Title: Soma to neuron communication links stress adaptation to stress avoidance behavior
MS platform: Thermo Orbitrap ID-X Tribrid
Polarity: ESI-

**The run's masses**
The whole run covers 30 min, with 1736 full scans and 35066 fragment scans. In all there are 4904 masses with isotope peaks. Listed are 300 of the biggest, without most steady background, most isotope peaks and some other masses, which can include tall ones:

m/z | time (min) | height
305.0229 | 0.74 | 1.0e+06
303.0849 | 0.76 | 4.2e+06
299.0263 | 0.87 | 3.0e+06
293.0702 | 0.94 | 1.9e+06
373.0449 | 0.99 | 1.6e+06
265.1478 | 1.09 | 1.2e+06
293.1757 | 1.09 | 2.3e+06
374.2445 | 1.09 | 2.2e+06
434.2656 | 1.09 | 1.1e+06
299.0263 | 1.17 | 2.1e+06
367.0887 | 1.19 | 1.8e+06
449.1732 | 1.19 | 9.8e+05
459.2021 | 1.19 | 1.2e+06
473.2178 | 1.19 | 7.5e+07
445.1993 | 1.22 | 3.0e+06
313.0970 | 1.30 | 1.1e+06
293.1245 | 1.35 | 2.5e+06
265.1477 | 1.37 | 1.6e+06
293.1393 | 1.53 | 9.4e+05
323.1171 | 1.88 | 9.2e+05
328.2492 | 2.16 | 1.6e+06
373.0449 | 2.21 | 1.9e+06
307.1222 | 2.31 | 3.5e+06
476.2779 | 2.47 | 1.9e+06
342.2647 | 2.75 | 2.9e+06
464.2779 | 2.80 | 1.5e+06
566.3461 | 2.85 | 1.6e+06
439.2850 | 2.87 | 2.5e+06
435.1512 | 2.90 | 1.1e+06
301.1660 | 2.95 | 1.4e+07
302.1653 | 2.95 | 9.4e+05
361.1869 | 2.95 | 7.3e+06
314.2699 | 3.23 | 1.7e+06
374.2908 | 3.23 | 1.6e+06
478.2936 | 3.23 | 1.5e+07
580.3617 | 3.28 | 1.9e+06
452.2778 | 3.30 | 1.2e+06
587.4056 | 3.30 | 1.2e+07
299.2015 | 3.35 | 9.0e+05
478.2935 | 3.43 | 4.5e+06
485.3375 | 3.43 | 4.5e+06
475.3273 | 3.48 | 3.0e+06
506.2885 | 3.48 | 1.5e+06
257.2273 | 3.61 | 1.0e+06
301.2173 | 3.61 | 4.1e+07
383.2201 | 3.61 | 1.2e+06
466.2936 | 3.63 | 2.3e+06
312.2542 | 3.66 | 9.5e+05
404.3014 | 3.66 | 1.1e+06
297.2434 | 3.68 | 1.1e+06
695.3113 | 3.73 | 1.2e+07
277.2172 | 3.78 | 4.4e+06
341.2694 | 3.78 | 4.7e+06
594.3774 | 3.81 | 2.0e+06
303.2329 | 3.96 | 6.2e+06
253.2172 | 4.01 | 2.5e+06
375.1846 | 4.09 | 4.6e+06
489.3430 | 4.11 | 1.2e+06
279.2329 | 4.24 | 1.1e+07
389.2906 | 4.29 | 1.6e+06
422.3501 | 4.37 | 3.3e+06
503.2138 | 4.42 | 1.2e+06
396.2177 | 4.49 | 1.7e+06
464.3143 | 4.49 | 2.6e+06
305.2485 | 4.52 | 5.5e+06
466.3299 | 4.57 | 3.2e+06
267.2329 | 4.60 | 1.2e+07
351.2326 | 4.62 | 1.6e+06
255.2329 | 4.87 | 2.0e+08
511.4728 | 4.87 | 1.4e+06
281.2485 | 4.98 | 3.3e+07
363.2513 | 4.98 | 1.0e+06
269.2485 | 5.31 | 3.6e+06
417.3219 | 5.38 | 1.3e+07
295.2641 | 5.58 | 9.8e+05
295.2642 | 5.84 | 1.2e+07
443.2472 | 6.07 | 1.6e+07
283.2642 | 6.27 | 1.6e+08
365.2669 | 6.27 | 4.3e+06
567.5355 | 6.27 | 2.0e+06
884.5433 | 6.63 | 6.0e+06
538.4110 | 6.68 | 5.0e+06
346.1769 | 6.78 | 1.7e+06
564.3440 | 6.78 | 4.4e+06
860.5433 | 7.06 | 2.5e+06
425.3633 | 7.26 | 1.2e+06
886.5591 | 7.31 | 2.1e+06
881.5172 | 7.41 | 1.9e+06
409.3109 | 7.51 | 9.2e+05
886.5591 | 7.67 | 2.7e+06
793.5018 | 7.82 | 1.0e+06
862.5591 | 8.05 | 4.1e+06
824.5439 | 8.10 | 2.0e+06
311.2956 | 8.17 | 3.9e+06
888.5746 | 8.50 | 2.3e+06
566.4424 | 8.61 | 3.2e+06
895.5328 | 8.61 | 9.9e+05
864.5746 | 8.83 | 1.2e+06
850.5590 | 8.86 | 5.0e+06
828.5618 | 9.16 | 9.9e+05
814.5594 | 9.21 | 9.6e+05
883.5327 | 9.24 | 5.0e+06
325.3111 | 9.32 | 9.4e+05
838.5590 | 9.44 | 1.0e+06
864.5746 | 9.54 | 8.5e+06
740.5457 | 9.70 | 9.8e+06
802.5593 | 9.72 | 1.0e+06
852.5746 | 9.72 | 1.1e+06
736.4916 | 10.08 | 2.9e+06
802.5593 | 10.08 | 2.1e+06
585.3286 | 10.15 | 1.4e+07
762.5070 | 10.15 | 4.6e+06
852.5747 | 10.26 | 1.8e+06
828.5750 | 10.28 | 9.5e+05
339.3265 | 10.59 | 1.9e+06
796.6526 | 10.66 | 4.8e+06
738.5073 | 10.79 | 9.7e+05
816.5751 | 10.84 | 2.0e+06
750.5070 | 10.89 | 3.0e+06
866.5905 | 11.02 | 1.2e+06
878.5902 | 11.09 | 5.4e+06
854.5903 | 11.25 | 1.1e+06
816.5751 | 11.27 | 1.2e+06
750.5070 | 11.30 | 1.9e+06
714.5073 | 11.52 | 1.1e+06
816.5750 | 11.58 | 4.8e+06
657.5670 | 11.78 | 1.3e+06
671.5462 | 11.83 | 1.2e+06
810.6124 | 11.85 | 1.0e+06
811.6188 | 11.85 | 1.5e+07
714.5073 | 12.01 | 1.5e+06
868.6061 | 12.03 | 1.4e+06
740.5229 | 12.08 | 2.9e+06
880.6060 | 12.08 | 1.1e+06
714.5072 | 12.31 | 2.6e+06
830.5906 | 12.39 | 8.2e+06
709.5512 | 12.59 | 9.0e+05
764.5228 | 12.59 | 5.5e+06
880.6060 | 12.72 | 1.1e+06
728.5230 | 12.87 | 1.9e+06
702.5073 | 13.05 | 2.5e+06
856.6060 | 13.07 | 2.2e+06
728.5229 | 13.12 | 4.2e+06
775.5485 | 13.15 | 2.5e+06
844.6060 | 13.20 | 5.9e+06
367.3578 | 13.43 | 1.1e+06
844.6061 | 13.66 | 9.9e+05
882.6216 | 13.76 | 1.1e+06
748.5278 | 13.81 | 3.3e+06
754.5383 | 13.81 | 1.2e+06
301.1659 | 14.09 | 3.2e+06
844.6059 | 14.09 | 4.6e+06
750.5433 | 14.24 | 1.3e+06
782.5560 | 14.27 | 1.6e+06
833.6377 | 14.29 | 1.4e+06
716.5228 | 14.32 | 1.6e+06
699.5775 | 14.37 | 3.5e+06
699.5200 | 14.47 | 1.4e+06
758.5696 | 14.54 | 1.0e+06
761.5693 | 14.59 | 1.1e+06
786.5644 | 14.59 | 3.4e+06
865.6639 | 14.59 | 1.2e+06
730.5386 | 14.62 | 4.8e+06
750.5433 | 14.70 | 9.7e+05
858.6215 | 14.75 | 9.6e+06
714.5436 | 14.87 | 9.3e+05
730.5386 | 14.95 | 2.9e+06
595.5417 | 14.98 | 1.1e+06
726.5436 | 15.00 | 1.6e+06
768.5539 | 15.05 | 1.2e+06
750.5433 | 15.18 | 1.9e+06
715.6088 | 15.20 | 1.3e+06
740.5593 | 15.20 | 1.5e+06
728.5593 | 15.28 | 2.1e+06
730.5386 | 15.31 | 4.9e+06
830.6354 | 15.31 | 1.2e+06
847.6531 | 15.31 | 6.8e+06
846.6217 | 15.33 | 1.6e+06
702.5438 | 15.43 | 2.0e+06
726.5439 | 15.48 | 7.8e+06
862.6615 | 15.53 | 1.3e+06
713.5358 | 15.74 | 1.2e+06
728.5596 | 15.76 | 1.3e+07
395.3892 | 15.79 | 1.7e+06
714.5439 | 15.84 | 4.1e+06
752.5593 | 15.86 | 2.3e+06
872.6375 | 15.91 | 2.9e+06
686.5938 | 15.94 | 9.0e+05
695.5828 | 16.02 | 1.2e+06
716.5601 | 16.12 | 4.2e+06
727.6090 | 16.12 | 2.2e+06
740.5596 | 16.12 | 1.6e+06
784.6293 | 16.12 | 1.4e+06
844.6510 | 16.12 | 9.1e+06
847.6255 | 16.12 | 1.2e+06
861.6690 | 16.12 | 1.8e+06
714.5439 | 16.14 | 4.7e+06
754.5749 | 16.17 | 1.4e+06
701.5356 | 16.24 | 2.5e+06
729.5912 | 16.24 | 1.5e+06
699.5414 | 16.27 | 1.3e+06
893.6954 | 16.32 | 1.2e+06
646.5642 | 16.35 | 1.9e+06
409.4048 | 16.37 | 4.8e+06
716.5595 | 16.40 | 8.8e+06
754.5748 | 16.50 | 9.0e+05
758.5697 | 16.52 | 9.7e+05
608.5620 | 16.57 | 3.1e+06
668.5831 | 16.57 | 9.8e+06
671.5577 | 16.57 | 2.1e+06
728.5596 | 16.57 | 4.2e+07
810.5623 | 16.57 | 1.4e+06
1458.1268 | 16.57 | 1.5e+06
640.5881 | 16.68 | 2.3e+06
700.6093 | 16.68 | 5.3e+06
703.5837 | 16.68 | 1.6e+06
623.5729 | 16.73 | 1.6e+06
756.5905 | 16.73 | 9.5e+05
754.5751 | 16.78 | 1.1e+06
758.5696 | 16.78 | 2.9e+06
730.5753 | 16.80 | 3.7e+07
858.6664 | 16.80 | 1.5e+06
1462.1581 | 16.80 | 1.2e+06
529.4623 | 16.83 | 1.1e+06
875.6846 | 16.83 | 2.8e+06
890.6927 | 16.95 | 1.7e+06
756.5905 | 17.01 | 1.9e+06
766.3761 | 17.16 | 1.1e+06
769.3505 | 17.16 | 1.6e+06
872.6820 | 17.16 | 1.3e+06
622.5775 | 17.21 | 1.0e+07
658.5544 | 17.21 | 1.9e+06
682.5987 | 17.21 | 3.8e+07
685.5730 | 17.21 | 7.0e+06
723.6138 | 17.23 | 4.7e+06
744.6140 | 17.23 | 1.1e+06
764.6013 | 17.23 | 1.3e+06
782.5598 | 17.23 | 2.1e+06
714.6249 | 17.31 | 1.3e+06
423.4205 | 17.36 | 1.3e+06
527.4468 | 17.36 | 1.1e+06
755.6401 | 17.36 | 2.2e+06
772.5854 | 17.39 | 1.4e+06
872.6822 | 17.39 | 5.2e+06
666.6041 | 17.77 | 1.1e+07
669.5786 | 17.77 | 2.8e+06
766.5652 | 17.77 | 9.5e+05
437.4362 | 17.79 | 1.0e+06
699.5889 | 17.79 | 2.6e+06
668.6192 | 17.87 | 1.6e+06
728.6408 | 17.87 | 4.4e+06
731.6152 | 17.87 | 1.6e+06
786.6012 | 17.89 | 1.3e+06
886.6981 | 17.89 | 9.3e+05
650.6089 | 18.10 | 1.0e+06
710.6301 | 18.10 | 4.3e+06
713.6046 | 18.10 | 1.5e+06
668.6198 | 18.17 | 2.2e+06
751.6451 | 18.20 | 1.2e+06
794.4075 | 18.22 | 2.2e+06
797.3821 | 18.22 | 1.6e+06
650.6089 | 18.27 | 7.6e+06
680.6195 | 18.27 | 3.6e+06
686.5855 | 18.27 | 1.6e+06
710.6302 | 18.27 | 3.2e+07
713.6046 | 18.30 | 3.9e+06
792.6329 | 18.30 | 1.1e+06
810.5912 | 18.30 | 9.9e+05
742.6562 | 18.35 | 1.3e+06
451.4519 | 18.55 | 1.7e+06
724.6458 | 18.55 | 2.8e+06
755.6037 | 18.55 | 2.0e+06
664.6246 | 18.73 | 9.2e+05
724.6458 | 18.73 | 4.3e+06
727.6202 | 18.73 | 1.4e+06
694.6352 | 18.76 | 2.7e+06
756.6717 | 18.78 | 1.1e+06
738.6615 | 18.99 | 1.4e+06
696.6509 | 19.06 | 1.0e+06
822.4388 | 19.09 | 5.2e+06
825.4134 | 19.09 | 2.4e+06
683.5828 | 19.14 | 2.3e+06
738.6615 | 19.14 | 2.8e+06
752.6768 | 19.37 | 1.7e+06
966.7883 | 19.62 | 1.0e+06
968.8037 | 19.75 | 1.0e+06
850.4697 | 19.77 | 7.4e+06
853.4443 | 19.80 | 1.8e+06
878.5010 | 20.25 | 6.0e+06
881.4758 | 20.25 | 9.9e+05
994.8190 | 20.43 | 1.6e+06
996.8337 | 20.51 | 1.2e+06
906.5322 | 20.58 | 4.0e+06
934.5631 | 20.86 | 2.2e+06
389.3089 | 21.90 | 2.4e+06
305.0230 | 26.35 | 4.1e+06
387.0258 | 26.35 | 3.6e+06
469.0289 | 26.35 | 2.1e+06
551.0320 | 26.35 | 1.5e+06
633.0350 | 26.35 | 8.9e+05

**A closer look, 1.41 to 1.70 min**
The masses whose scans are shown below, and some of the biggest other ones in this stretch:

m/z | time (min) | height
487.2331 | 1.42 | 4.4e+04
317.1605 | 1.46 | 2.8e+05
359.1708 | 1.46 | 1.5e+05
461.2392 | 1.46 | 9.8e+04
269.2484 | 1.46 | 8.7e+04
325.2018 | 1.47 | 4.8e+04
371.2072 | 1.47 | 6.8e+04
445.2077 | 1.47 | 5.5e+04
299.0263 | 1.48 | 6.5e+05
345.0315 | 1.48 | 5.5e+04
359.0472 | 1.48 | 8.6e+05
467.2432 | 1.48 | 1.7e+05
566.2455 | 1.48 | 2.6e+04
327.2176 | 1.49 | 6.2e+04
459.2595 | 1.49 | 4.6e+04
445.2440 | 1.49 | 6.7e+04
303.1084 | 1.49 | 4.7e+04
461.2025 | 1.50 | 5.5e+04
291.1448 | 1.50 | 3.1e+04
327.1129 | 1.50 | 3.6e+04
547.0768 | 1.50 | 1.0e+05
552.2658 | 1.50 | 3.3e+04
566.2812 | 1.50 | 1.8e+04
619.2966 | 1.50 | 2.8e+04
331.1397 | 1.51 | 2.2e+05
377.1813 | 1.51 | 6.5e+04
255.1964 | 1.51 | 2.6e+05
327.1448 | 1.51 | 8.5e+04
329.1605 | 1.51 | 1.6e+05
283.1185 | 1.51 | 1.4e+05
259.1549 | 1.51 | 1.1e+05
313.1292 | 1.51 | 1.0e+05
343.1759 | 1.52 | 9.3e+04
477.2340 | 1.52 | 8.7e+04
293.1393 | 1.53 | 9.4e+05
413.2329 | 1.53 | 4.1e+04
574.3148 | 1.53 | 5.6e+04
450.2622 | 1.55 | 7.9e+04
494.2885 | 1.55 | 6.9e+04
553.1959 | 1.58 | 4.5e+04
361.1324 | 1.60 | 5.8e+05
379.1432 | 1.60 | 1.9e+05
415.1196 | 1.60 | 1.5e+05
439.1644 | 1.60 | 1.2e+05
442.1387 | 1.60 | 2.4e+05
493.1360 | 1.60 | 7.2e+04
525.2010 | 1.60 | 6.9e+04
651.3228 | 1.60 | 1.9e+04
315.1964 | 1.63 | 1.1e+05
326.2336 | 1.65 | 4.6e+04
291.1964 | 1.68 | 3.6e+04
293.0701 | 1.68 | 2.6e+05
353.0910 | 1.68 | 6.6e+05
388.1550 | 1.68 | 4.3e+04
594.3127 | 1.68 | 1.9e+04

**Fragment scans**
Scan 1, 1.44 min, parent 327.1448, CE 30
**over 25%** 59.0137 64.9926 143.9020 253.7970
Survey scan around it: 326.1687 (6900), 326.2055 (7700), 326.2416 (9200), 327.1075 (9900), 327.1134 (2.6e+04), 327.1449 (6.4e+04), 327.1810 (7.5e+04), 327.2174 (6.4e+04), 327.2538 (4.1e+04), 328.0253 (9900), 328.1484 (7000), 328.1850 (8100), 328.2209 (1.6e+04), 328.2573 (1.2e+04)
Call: Tentative composition C16H23O7-. This scan alone may not settle the call. The spectrum may be mixed.

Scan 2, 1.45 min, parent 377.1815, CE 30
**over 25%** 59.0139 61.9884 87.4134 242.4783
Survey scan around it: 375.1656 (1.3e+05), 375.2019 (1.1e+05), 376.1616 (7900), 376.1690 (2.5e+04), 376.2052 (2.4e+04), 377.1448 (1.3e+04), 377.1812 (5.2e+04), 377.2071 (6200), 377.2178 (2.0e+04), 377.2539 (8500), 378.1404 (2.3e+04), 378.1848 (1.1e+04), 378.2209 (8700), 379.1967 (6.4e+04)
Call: Tentative composition C17H29O9-. This scan alone may not settle the call. Some main peaks are unassigned, so the spectrum may be mixed.

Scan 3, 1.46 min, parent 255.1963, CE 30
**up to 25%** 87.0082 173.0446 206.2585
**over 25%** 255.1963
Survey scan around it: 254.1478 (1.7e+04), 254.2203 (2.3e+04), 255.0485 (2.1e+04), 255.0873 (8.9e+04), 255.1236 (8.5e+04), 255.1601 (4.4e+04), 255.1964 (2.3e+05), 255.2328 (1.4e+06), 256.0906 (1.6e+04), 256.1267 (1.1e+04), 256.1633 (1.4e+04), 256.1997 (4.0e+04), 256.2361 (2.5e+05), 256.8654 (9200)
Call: Composition C15H27O3-; not identified further. The spectrum may be mixed.

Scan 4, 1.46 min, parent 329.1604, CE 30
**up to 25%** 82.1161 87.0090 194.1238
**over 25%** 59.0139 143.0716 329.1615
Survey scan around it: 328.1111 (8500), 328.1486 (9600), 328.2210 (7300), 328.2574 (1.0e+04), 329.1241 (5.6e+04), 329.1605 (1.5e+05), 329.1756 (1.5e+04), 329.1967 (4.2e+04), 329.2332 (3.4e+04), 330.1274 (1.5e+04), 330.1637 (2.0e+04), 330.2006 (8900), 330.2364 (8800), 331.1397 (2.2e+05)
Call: Tentative composition C16H25O7-. Confidence 0.85. The spectrum may be mixed.
Peaks:
329.1615: C16H25O7- precursor
143.0716: C7H11O3-
87.0090: C3H3O3-
59.0139: C2H3O2-

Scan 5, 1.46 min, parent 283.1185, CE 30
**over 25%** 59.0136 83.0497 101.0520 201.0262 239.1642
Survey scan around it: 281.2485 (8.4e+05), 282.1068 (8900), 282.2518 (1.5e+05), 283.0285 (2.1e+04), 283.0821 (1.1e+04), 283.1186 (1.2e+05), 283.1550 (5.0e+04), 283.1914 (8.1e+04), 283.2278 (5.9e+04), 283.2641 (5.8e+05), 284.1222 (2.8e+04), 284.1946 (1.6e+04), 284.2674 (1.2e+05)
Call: Tentative composition C14H19O6-. The spectrum may be mixed.

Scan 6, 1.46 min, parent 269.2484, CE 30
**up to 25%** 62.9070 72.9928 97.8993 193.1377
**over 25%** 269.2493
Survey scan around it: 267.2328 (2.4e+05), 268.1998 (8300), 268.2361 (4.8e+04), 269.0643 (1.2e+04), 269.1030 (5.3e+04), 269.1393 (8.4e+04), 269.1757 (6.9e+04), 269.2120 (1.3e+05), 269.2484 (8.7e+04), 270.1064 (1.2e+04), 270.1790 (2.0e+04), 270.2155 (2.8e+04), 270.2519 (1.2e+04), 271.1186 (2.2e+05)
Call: Tentative composition C17H33O2-. The spectrum may be mixed.

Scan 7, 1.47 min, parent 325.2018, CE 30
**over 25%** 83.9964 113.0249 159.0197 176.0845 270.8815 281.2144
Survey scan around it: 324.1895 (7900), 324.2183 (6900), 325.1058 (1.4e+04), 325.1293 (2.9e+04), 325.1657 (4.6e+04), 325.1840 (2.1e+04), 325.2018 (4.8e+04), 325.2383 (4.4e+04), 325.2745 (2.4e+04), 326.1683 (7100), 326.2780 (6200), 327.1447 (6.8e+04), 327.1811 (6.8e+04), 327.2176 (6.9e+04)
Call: Composition C18H29O5-; not identified further. This ion alone may not settle the call. The spectrum may be mixed.

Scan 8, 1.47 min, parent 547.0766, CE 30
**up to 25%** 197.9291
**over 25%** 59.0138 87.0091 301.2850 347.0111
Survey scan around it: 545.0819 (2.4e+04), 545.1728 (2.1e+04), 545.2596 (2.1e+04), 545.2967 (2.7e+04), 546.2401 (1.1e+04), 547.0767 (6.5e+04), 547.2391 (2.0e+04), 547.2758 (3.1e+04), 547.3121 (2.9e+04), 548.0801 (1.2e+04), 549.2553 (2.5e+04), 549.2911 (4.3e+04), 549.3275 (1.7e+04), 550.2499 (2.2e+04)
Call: Not annotated. The spectrum may be mixed.

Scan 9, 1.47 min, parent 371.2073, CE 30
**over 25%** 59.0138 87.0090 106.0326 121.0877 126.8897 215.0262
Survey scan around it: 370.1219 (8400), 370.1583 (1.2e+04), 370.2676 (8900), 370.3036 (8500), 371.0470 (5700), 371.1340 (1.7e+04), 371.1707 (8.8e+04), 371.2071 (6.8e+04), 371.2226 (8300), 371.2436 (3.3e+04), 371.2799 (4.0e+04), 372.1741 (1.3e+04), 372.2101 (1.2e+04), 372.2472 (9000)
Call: Tentative composition C19H31O7-. Confidence 0.82. The spectrum may be mixed.
Peaks:
121.0877: C5H13O3-
87.0090: C3H3O3-
59.0138: C2H3O2-

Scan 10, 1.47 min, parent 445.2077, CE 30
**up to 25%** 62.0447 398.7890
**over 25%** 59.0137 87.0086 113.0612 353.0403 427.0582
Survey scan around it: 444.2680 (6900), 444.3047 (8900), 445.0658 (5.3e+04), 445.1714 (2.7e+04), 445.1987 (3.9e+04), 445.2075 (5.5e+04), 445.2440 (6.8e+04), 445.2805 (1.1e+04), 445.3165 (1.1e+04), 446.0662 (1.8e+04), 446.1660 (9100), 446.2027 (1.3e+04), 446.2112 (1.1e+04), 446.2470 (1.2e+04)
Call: Tentative composition C21H33O10-. This ion alone may not settle the call. Confidence 0.88. The spectrum may be mixed.
Peaks:
113.0612: C6H9O2-
87.0086: C3H3O3-
59.0137: C2H3O2-

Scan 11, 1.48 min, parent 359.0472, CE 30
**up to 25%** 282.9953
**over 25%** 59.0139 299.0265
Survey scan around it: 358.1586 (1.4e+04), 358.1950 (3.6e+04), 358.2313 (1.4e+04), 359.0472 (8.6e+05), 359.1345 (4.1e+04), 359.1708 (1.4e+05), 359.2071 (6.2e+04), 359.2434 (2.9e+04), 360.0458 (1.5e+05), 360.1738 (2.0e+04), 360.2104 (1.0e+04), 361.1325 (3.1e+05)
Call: Mass differences fit C2H4O2 to 299.0265. Tentative formulas, best first: C22H12ClO3- 0.34.

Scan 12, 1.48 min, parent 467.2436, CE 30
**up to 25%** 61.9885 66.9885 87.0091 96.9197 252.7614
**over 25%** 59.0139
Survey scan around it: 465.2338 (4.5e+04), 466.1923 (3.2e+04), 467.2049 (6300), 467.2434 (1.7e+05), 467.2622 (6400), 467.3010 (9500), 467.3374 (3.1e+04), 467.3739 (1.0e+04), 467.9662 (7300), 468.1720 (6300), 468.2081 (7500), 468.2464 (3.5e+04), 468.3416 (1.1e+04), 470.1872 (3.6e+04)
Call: Not annotated.

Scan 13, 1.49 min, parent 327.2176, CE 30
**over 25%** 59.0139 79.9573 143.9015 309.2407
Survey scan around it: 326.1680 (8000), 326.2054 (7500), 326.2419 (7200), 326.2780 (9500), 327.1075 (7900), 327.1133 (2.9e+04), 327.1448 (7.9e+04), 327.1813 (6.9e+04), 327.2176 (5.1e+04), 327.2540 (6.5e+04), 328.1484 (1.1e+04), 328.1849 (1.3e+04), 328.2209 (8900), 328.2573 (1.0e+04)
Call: Tentative composition C18H31O5-. This scan alone may not settle the call. The spectrum may be mixed.

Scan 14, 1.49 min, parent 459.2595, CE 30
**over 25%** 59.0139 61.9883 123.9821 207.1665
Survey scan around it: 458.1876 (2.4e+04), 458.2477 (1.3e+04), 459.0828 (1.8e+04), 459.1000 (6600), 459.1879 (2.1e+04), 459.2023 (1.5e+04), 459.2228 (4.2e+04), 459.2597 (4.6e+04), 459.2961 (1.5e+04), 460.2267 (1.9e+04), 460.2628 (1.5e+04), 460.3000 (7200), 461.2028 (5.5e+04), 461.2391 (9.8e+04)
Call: Tentative composition C23H39O9-. This scan alone may not settle the call. Some main peaks are unassigned, so the spectrum may be mixed. The spectrum may be mixed.

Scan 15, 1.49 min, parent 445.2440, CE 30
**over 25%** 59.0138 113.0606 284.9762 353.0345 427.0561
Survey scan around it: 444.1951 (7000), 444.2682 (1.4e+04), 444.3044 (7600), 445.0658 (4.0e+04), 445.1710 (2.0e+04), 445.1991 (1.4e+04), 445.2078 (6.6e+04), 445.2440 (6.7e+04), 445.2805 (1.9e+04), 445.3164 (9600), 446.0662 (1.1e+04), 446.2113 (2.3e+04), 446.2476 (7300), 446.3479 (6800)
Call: Tentative composition C22H37O9-. This ion alone may not settle the call. Confidence 0.87. The spectrum may be mixed.
Peaks:
113.0606: C6H9O2-
59.0138: C2H3O2-

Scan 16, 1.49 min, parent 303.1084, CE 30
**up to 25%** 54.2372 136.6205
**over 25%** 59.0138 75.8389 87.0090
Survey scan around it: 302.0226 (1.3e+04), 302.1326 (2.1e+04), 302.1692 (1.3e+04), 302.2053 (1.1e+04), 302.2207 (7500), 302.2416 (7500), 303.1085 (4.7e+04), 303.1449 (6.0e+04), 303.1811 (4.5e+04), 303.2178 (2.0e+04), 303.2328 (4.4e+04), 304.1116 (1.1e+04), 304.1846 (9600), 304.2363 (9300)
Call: Tentative composition C13H19O8-. Confidence 0.62. The spectrum may be mixed.
Peaks:
87.0090: C3H3O3-
59.0138: C2H3O2-

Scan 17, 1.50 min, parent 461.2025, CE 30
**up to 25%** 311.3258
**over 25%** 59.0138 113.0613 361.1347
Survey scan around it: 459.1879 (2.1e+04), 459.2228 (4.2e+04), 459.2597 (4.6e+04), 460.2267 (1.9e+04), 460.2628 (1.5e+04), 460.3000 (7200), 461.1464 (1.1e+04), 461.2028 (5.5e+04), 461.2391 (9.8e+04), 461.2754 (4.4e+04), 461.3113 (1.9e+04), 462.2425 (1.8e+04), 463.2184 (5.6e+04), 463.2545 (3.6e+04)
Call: Tentative composition C21H33O11-. Confidence 0.85. The spectrum may be mixed.
Peaks:
113.0613: C6H9O2-
59.0138: C2H3O2-

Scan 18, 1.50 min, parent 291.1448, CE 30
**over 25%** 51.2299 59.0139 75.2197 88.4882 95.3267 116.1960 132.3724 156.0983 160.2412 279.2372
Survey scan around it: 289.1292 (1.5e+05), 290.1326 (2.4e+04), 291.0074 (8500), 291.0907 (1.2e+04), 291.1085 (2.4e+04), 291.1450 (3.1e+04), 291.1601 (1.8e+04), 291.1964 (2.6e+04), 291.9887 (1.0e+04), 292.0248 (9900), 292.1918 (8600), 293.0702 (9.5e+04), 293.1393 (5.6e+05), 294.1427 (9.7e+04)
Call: Tentative composition C13H23O7-. This scan alone may not settle the call. Some main peaks are unassigned, so the spectrum may be mixed. The spectrum may be mixed.

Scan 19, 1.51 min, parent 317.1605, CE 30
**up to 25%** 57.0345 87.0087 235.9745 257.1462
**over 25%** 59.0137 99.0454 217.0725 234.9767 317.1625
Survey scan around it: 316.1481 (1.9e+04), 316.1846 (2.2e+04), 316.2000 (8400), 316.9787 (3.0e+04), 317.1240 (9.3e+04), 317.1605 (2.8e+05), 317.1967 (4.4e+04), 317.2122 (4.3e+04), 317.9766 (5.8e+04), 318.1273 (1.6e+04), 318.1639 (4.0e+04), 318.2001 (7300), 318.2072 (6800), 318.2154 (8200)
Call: Tentative composition C15H25O7-. Confidence 0.84.
Peaks:
317.1625: C15H25O7- precursor
217.0725: C9H13O6-
99.0454: C5H7O2-
87.0087: C3H3O3-
59.0137: C2H3O2-
57.0345: C3H5O-

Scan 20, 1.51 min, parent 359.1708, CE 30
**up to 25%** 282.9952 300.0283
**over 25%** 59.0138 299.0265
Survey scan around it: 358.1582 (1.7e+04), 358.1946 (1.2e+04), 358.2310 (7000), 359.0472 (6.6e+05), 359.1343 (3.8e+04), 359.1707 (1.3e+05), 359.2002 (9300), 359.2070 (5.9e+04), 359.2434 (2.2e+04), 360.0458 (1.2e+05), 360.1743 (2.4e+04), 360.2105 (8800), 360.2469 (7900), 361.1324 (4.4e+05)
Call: Tentative composition C17H27O8-. This scan alone may not settle the call. Confidence 0.89. The spectrum may be mixed.
Peaks:
59.0138: C2H3O2-

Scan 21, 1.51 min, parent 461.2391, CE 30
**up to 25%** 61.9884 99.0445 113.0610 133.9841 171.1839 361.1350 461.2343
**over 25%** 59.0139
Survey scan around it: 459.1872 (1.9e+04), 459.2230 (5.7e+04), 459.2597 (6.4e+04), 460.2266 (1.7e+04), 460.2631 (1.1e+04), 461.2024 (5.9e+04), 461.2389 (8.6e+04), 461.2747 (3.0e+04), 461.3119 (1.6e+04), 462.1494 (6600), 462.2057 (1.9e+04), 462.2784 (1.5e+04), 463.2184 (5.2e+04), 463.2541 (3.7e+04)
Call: Composition C22H37O10-; not identified further. This scan alone may not settle the call. Confidence 0.94. The spectrum may be mixed.
Peaks:
461.2343: C22H37O10- precursor
113.0610: C6H9O2-
99.0445: C5H7O2-
59.0139: C2H3O2-

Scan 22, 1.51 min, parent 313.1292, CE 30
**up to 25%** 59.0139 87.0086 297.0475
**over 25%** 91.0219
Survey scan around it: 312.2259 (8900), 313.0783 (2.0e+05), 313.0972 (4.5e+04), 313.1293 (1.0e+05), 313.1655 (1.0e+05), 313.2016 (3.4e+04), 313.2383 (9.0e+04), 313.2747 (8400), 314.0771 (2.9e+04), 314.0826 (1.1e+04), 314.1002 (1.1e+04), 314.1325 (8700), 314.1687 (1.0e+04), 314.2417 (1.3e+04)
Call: Tentative composition C15H21O7-. This ion alone may not settle the call. Some main peaks are unassigned, so the spectrum may be mixed. The spectrum may be mixed.

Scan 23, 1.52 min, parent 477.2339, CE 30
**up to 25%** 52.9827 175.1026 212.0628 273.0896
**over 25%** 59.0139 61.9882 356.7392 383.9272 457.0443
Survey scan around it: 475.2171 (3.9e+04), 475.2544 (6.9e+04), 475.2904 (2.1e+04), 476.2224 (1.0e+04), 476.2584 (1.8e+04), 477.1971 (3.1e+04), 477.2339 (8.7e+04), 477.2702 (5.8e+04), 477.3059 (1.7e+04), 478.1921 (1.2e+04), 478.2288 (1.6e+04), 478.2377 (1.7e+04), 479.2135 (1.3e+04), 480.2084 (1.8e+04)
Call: Composition C22H37O11-; not identified further. This scan alone may not settle the call. Some main peaks are unassigned, so the spectrum may be mixed. The spectrum may be mixed.

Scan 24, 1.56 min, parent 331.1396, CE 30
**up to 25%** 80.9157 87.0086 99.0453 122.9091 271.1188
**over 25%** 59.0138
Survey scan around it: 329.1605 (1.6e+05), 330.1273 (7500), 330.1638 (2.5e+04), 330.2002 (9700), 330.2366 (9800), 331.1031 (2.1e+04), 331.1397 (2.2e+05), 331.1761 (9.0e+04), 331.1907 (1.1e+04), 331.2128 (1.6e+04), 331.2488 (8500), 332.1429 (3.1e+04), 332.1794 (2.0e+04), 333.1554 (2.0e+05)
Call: Composition C15H23O8-; not identified further. Confidence 0.99.
Peaks:
271.1188: C13H19O6- loss of C2H4O2
99.0453: C5H7O2-
87.0086: C3H3O3-
59.0138: C2H3O2-

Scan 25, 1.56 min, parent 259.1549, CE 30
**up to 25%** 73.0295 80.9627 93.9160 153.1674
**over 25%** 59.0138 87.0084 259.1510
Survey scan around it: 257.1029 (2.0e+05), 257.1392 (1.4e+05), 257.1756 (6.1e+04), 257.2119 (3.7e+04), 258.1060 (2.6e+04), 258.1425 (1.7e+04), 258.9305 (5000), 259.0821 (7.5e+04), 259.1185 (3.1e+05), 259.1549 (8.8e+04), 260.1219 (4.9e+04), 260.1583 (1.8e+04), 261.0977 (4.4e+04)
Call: Composition C13H23O5-; not identified further. Confidence 0.99.
Peaks:
87.0084: C3H3O3-
73.0295: C3H5O2-
59.0138: C2H3O2-

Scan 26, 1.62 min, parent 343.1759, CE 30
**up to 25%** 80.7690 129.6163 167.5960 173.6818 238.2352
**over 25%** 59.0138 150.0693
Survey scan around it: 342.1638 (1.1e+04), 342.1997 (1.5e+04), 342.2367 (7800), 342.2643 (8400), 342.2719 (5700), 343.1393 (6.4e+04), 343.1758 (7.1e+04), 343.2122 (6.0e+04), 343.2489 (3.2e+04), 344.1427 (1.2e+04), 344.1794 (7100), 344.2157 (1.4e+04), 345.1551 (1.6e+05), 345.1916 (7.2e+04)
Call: Tentative composition C17H27O7-. Confidence 0.87. The spectrum may be mixed.
Peaks:
150.0693: C9H10O2-•
59.0138: C2H3O2-

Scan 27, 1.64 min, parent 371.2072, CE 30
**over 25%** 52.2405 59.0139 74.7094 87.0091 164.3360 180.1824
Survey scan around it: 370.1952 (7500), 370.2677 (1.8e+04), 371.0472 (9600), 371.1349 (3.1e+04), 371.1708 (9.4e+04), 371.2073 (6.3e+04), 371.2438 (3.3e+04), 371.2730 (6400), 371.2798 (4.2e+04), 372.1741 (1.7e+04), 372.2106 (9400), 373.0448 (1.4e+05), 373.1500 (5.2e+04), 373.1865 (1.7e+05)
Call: Composition C19H31O7-; not identified further. Confidence 0.94. The spectrum may be mixed.
Peaks:
87.0091: C3H3O3-
59.0139: C2H3O2-

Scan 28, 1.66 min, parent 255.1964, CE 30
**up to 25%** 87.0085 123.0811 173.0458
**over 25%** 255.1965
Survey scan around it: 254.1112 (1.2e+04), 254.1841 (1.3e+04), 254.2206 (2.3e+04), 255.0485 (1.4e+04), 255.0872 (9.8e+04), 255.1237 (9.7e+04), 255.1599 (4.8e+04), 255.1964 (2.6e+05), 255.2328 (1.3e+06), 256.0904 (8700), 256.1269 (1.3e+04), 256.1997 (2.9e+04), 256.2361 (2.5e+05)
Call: Composition C15H27O3-; not identified further. Confidence 0.97.
Peaks:
255.1965: C15H27O3- precursor
123.0811: C8H11O-
87.0085: C3H3O3-

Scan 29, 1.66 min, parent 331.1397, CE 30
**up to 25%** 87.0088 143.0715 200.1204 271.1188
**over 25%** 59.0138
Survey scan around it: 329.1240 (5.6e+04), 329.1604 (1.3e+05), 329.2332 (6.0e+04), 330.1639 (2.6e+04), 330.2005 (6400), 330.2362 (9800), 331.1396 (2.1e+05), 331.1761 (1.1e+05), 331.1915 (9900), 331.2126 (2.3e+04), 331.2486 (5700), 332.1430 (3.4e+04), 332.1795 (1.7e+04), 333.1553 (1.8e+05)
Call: Composition C15H23O8-; not identified further. Confidence 0.99.
Peaks:
271.1188: C13H19O6- loss of C2H4O2
143.0715: C7H11O3-
87.0088: C3H3O3-
59.0138: C2H3O2-

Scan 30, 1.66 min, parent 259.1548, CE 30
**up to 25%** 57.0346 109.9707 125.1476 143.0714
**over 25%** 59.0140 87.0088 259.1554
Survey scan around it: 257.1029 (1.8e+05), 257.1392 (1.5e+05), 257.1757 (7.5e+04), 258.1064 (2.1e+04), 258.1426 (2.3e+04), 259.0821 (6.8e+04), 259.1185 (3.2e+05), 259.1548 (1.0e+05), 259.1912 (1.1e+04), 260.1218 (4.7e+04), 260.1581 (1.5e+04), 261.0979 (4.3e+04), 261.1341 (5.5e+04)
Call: Composition C13H23O5-; not identified further. Confidence 0.99.
Peaks:
259.1554: C13H23O5- precursor
143.0714: C7H11O3-
87.0088: C3H3O3-
59.0140: C2H3O2-
57.0346: C3H5O-

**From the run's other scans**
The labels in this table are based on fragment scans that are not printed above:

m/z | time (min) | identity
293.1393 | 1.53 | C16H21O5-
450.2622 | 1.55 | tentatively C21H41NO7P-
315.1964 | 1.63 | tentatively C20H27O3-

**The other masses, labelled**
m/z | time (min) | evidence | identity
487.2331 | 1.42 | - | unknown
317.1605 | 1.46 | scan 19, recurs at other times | tentatively C15H25O7- (perhaps background, or a peak's tail)
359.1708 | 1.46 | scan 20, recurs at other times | tentatively C17H27O8- (the spectrum may be mixed) (perhaps background, or a peak's tail)
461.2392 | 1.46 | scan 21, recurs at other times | probably C22H37O10- (the spectrum may be mixed) (perhaps background, or a peak's tail)
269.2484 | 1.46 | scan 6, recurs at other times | tentatively C17H33O2- (the spectrum may be mixed) (perhaps background, or a peak's tail)
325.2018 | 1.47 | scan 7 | probably C18H29O5- (the spectrum may be mixed)
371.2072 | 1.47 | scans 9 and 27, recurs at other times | tentatively C19H31O7- (the spectrum may be mixed) (perhaps background, or a peak's tail)
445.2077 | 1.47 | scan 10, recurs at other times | tentatively C21H33O10- (the spectrum may be mixed) (perhaps background, or a peak's tail)
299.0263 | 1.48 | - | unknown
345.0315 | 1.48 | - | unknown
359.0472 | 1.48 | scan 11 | unknown
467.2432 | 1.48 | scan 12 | unknown
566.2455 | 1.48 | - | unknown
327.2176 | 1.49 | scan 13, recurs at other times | tentatively C18H31O5- (the spectrum may be mixed) (perhaps background, or a peak's tail)
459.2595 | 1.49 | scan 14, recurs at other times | tentatively C23H39O9- (the spectrum may be mixed) (perhaps background, or a peak's tail)
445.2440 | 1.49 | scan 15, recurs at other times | tentatively C22H37O9- (the spectrum may be mixed) (perhaps background, or a peak's tail)
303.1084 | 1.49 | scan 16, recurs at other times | tentatively C13H19O8- (the spectrum may be mixed) (perhaps background, or a peak's tail)
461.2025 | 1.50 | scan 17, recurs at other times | tentatively C21H33O11- (the spectrum may be mixed) (perhaps background, or a peak's tail)
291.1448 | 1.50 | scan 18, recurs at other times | tentatively C13H23O7- (the spectrum may be mixed) (perhaps background, or a peak's tail)
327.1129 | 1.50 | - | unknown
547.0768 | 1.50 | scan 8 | unknown
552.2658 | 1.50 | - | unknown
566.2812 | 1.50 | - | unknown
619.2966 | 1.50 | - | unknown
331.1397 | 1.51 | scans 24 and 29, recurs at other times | C15H23O8- (perhaps background, or a peak's tail)
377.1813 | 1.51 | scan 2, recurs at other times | tentatively C17H29O9- (the spectrum may be mixed) (perhaps background, or a peak's tail)
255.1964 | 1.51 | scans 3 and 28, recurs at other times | probably C15H27O3- (the spectrum may be mixed) (perhaps background, or a peak's tail)
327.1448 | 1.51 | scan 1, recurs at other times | tentatively C16H23O7- (the spectrum may be mixed) (perhaps background, or a peak's tail)
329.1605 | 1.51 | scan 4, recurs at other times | tentatively C16H25O7- (the spectrum may be mixed) (perhaps background, or a peak's tail)
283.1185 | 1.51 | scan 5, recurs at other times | tentatively C14H19O6- (the spectrum may be mixed) (perhaps background, or a peak's tail)
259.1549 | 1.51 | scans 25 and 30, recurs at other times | C13H23O5- (perhaps background, or a peak's tail)
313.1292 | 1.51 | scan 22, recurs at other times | tentatively C15H21O7- (the spectrum may be mixed) (perhaps background, or a peak's tail)
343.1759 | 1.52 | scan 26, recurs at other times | tentatively C17H27O7- (the spectrum may be mixed) (perhaps background, or a peak's tail)
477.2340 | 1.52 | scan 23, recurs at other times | probably C22H37O11- (the spectrum may be mixed) (perhaps background, or a peak's tail)
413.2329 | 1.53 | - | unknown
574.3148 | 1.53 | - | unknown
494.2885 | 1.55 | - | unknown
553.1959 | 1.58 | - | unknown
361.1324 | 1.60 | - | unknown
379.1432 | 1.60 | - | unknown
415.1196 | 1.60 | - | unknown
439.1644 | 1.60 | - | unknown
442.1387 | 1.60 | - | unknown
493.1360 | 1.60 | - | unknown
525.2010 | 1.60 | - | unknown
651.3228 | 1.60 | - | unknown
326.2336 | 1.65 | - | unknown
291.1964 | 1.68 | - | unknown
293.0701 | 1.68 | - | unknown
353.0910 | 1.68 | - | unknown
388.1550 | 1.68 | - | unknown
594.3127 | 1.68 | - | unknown